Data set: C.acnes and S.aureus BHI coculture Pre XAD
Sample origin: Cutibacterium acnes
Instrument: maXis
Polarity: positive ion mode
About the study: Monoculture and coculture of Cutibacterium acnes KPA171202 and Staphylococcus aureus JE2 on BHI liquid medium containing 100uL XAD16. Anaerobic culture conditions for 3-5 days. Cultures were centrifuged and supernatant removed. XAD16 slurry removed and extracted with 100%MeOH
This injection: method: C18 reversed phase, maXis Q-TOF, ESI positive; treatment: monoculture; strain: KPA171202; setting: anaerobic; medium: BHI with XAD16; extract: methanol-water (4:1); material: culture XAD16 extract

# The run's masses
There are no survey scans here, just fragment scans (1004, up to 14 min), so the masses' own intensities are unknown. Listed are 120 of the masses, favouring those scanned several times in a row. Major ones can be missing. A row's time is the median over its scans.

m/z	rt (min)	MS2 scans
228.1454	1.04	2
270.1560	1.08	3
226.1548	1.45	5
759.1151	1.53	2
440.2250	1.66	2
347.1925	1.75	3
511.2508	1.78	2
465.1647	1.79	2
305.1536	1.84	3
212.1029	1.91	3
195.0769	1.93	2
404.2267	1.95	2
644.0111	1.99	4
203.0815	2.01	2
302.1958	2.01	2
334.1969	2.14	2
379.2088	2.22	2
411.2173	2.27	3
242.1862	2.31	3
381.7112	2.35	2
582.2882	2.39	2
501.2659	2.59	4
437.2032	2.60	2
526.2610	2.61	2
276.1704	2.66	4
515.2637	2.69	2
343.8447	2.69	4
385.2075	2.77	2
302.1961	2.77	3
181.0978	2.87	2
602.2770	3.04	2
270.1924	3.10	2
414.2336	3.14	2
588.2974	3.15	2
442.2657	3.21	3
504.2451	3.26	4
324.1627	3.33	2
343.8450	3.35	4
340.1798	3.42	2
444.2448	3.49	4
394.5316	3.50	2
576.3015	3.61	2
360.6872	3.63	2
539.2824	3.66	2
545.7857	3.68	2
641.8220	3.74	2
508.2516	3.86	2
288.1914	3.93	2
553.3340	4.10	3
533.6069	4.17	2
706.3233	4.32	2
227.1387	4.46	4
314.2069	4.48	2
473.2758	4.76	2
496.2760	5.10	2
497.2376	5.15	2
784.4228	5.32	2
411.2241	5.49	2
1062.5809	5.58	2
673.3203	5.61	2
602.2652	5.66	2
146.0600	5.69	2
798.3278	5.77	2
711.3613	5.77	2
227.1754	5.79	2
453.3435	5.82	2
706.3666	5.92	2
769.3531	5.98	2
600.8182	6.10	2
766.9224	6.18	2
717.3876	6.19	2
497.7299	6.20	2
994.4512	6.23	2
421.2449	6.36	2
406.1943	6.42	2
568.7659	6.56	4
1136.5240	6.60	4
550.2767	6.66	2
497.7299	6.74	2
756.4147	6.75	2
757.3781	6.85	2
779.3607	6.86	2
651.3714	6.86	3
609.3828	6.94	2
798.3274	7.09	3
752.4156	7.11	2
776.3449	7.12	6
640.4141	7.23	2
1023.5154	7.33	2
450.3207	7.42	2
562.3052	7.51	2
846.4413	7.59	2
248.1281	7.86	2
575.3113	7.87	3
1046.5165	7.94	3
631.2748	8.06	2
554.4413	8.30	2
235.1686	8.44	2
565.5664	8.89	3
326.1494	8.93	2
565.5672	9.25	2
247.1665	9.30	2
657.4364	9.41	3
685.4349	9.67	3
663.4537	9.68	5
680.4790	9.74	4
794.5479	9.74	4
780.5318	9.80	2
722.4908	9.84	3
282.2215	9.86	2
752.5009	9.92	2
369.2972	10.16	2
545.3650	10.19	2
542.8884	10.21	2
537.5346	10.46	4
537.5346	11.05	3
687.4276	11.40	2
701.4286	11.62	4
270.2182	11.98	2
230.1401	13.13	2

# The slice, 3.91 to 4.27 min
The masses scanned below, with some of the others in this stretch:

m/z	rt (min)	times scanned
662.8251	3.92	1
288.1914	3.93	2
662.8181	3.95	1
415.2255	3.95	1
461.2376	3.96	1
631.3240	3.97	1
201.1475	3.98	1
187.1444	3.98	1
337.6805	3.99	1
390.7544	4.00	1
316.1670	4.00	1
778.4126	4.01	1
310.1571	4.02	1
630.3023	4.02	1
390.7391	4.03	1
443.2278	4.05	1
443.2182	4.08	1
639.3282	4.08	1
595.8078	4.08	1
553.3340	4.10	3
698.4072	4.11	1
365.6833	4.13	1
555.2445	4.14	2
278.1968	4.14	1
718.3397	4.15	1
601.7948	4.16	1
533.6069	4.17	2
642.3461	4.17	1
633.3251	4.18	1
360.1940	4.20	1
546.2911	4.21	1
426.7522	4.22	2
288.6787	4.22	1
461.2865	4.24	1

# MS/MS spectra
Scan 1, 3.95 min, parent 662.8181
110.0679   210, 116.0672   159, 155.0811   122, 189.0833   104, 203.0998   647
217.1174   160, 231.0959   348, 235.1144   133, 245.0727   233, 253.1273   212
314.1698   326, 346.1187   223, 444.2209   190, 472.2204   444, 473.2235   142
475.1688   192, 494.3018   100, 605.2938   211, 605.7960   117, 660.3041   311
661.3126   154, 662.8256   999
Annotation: By mass alone: 155.0811 C7H11N2O2+.

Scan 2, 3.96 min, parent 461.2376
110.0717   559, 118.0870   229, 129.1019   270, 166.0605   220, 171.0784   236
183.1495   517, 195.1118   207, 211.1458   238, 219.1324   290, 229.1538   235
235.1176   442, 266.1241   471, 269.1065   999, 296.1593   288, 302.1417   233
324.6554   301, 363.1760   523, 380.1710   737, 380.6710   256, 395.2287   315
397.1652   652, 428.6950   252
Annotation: By mass alone: 129.1019 C6H13N2O+.

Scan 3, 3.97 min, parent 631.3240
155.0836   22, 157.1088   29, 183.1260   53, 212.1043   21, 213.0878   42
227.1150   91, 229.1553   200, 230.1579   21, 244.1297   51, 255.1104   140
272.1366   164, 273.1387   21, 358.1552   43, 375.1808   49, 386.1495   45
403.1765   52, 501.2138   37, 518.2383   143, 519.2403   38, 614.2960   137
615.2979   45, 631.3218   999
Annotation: Ion C26H47N8O8S+, likely [M+H]+ of C26H46N8O8S; structure open.
Fragment ions:
  m/z 631.3218 precursor
  m/z 614.2960 C26H44N7O8S+ (loss of NH3)
  m/z 518.2383 C20H36N7O7S+
  m/z 157.1088 C6H13N4O+

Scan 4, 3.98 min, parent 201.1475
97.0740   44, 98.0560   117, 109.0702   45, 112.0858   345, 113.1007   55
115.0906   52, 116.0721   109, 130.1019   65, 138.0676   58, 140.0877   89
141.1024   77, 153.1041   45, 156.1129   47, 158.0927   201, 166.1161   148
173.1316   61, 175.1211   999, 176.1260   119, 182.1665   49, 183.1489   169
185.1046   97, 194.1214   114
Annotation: By mass alone: 141.1024 C7H13N2O+.

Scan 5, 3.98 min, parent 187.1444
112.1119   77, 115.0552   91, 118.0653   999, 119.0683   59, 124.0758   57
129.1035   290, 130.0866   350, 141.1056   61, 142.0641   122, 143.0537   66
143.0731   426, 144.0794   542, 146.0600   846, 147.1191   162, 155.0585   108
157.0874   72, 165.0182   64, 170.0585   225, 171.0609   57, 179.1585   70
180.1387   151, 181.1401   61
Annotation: By mass alone: 130.0866 C6H12NO2+, 112.1119 C7H14N+.

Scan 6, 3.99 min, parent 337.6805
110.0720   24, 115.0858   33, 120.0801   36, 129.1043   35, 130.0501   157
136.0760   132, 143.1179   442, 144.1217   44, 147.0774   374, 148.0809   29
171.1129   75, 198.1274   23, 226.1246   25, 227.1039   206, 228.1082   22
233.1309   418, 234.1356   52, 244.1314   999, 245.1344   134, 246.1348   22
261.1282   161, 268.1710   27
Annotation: By mass alone: 136.0760 C8H10NO+, 130.0501 C5H8NO3+.

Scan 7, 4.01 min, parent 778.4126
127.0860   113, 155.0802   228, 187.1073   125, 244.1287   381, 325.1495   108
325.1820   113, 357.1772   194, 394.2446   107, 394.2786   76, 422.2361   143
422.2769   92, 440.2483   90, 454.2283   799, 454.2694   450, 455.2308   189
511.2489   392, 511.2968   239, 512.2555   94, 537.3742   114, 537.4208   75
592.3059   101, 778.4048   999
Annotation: Tentative composition C35H56N9O11+.
Fragment ions:
  m/z 778.4048 precursor
  m/z 454.2694 C26H36N3O4+
  m/z 325.1820 C10H25N6O6+
  m/z 187.1073 C8H15N2O3+
  m/z 155.0802 C7H11N2O2+
  m/z 127.0860 C6H11N2O+
Structure candidates for C35H55N9O11 [M+H]+, most likely first:
  0.11 CC(C)CC(NC(=O)C1CCCN1C(=O)CN)C(=O)NCC(=O)N1CCCC1C(=O)N1CC(O)CC1C(=O)NCC(=O)N1CCCC1C(=O)NC(C)C(=O)O (in silico)
  0.89 something else

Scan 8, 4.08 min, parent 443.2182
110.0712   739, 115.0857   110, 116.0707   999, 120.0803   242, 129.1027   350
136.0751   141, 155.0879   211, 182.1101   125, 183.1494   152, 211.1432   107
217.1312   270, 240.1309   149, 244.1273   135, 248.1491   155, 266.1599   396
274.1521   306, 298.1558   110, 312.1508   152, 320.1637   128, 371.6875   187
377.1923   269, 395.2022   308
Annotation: By mass alone: 129.1027 C6H13N2O+, 120.0803 C8H10N+, 116.0707 C5H10NO2+, 115.0857 C5H11N2O+. Commonly read as 120.0803 (phenylalanine immonium), though other structures fit.

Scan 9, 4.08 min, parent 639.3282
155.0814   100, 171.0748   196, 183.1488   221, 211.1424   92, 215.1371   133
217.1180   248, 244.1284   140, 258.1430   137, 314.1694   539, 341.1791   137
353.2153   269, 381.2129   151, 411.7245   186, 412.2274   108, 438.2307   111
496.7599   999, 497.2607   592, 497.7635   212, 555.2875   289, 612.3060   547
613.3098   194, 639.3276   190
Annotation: By mass alone: 155.0814 C7H11N2O2+.

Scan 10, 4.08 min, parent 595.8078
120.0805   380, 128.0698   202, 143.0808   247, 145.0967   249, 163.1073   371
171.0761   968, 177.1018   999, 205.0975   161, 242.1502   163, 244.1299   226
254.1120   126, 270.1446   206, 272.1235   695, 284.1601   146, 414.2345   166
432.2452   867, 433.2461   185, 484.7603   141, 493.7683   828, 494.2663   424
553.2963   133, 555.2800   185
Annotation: By mass alone: 171.0761 C7H11N2O3+, 163.1073 C6H15N2O3+, 145.0967 C6H13N2O2+, 143.0808 C6H11N2O2+, 120.0805 C8H10N+. Commonly read as 120.0805 (phenylalanine immonium), though other structures fit.

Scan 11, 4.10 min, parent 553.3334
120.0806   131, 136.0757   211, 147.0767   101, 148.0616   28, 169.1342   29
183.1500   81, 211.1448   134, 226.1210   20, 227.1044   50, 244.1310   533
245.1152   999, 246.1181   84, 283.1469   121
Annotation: [M+H]+ of C26H44N6O7; a weak lead is CC(C)CC(N)C(=O)N1CCCC1C(=O)NC(C(=O)N1CCCC1C(=O)NC(CCC(N)=O)C(=O)O)C(C)C or something close to it.
Fragment ions:
  m/z 283.1469 C22H19+
  m/z 245.1152 C13H15N3O2+•
  m/z 147.0767 C5H11N2O3+
  m/z 136.0757 C8H10NO+
  m/z 120.0806 C8H10N+

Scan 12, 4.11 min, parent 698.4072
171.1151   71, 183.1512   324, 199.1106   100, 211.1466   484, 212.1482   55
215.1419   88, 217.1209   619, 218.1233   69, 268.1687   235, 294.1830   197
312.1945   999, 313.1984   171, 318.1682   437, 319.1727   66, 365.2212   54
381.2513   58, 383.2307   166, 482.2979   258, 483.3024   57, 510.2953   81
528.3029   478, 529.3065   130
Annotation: Ion C32H56N7O10+, likely [M+H]+ of C32H55N7O10; structure open. Class: Polypeptides.
Fragment ions:
  m/z 510.2953 C29H40N3O5+
  m/z 365.2212 C23H29N2O2+
  m/z 318.1682 C18H24NO4+
  m/z 312.1945 C20H26NO2+
  m/z 268.1687 C18H22NO+
  m/z 217.1209 C14H17O2+
  m/z 215.1419 C15H19O+
  m/z 211.1466 C16H19+
  m/z 199.1106 C14H15O+

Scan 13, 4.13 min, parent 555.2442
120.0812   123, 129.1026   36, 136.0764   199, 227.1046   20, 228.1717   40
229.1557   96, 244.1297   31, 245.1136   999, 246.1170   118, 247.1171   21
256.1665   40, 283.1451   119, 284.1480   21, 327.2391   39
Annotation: Ion C28H35N4O8+, likely [M+H]+ of C28H34N4O8; structure open. Class: Polypeptides.
Fragment ions:
  m/z 245.1136 C10H17N2O5+
  m/z 120.0812 C8H10N+
Structure candidates for C28H34N4O8 [M+H]+, most likely first:
  0.20 NC(Cc1ccccc1)C(=O)NC(Cc1ccc(O)cc1)C(=O)N1CCCC1C(=O)NC(CCC(=O)O)C(=O)O (in silico)
  0.03 NC(Cc1ccc(O)cc1)C(=O)NC(Cc1ccccc1)C(=O)N1CCCC1C(=O)NC(CCC(=O)O)C(=O)O (in silico)
  0.77 something else

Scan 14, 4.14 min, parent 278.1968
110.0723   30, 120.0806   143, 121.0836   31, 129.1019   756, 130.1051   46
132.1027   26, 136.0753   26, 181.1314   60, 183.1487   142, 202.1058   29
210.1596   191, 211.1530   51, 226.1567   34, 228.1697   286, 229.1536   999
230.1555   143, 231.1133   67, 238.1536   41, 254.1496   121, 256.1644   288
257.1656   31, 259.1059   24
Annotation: By mass alone: 129.1019 C6H13N2O+.

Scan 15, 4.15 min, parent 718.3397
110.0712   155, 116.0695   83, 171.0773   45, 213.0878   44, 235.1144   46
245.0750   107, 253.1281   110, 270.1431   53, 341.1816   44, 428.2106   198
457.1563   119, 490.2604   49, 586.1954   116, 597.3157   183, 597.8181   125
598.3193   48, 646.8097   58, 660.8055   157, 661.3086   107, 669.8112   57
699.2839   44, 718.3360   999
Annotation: By mass alone: 116.0695 C5H10NO2+.

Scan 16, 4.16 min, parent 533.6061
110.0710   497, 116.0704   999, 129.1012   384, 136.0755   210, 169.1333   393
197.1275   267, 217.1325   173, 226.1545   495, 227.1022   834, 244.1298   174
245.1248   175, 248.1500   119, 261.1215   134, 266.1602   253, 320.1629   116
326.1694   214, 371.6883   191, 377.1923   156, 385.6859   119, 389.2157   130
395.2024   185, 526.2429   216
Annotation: By mass alone: 169.1333 C9H17N2O+, 136.0755 C8H10NO+, 116.0704 C5H10NO2+, 110.0710 C5H8N3+. Commonly read as 136.0755 (tyrosine immonium), 110.0710 (histidine immonium), though other structures fit.

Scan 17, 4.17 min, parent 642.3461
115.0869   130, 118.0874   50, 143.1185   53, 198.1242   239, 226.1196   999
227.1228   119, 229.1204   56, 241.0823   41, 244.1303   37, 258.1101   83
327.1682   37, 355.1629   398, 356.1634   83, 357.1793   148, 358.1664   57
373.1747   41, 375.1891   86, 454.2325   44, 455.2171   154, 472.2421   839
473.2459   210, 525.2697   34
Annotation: Ion C28H48N7O10+, likely [M+H]+ of C28H47N7O10; structure open. Class: Polypeptides.
Fragment ions:
  m/z 472.2421 C25H34N3O6+
  m/z 455.2171 C25H31N2O6+
  m/z 454.2325 C25H32N3O5+
  m/z 373.1747 C20H25N2O5+
  m/z 358.1664 C9H24N7O8+
  m/z 357.1793 C20H25N2O4+
  m/z 355.1629 C17H25NO7+•
  m/z 115.0869 C5H11N2O+
Structure candidates for C28H47N7O10 [M+H]+, most likely first:
  0.10 CCC(C)C(NC(=O)CN)C(=O)N1CCCC1C(=O)NC(CCC(N)=O)C(=O)NC(CCC(=O)O)C(=O)NC(C(=O)O)C(C)C (in silico)
  0.90 something else

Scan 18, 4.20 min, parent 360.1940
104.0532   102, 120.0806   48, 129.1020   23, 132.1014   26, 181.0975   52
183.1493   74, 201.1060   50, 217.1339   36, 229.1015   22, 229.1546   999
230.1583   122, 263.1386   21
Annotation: Ion C16H30N3O4S+, likely [M+H]+ of C16H29N3O4S; structure open.
Fragment ions:
  m/z 229.1546 C11H21N2O3+
  m/z 201.1060 C9H17N2OS+
  m/z 183.1493 C10H19N2O+
  m/z 181.0975 C9H13N2O2+
  m/z 120.0806 C8H10N+
  m/z 104.0532 C4H10NS+
Structure candidates for C16H29N3O4S [M+H]+, most likely first:
  0.26 Met-Pro-Ile, CCC(C)C(NC(=O)C1CCCN1C(=O)C(N)CCSC)C(=O)O
  0.21 Met-Pro-Leu, CSCCC(N)C(=O)N1CCCC1C(=O)NC(CC(C)C)C(=O)O
  0.53 something else

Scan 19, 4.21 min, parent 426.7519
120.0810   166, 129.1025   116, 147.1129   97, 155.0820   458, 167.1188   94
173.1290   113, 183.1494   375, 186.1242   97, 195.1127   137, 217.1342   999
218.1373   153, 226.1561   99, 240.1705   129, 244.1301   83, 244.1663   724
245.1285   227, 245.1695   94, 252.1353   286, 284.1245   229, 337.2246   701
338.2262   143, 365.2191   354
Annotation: By mass alone: 129.1025 C6H13N2O+, 120.0810 C8H10N+. Commonly read as 120.0810 (phenylalanine immonium), though other structures fit.

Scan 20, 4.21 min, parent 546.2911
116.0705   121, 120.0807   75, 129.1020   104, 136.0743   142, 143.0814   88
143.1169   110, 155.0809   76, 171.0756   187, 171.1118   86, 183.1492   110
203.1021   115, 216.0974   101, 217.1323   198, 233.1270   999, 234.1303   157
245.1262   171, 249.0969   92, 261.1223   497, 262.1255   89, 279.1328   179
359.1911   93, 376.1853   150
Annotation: [M+H]+ of C27H39N5O7; a weak lead is CC(N)C(=O)NC(C(=O)N1CCCC1C(=O)NC(Cc1ccc(O)cc1)C(=O)N1CCCC1C(=O)O)C(C)C or something close to it. Class: Polypeptides.
Fragment ions:
  m/z 376.1853 C19H26N3O5+
  m/z 359.1911 C15H27N4O6+
  m/z 279.1328 C14H19N2O4+
  m/z 261.1223 C14H17N2O3+
  m/z 233.1270 C13H17N2O2+
  m/z 217.1323 C13H17N2O+
  m/z 216.0974 C8H14N3O4+
  m/z 203.1021 C8H15N2O4+
  m/z 183.1492 C10H19N2O+
  m/z 171.1118 C8H15N2O2+
  m/z 171.0756 C7H11N2O3+
  m/z 155.0809 C7H11N2O2+
  m/z 143.1169 C7H15N2O+
  m/z 143.0814 C6H11N2O2+
  m/z 136.0743 C6H8N4+•
  m/z 129.1020 C6H13N2O+
  m/z 120.0807 C8H10N+
  m/z 116.0705 C5H10NO2+

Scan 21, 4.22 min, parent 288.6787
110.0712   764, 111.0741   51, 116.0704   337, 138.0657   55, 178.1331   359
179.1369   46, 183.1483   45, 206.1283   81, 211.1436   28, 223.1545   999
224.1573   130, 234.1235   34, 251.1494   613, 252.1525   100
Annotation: Unknown.

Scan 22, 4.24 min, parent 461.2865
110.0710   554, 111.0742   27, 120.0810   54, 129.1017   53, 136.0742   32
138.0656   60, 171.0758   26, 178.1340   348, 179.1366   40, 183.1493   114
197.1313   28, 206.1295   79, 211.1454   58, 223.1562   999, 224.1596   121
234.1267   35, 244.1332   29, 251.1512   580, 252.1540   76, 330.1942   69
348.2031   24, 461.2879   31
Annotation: By mass alone: 138.0656 C6H8N3O+, 120.0810 C8H10N+, 110.0710 C5H8N3+. Commonly read as 110.0710 (histidine immonium), though other structures fit. Candidate ion formulas, none certain: C23H37N6O4+ 0.08.

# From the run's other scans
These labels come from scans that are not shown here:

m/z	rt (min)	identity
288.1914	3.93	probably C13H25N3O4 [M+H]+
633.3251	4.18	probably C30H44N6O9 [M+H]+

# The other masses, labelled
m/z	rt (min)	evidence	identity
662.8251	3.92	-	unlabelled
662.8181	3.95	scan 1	unlabelled
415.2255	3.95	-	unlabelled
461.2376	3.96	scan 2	unlabelled
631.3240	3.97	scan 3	probably C26H46N8O8S [M+H]+
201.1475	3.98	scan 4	unlabelled
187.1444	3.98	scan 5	unlabelled
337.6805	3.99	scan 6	unlabelled
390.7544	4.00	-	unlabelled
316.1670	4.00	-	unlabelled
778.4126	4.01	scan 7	tentatively C35H56N9O11+
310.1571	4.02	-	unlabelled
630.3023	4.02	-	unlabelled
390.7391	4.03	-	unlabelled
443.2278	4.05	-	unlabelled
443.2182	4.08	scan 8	unlabelled
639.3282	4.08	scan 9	unlabelled
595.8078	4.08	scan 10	unlabelled
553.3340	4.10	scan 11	tentatively CC(C)CC(N)C(=O)N1CCCC1C(=O)NC(C(=O)N1CCCC1C(=O)NC(CCC(N)=O)C(=O)O)C(C)C or an isomer, C26H44N6O7 [M+H]+
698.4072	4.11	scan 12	probably C32H55N7O10 [M+H]+
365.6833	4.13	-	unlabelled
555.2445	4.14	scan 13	probably C28H34N4O8 [M+H]+
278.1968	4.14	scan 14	unlabelled
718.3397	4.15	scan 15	unlabelled
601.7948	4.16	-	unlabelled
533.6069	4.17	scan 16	unlabelled
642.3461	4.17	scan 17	probably C28H47N7O10 [M+H]+
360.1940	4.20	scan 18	probably C16H29N3O4S [M+H]+
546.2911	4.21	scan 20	tentatively CC(N)C(=O)NC(C(=O)N1CCCC1C(=O)NC(Cc1ccc(O)cc1)C(=O)N1CCCC1C(=O)O)C(C)C or an isomer, C27H39N5O7 [M+H]+
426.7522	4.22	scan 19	unlabelled
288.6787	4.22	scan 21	unlabelled
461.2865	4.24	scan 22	unlabelled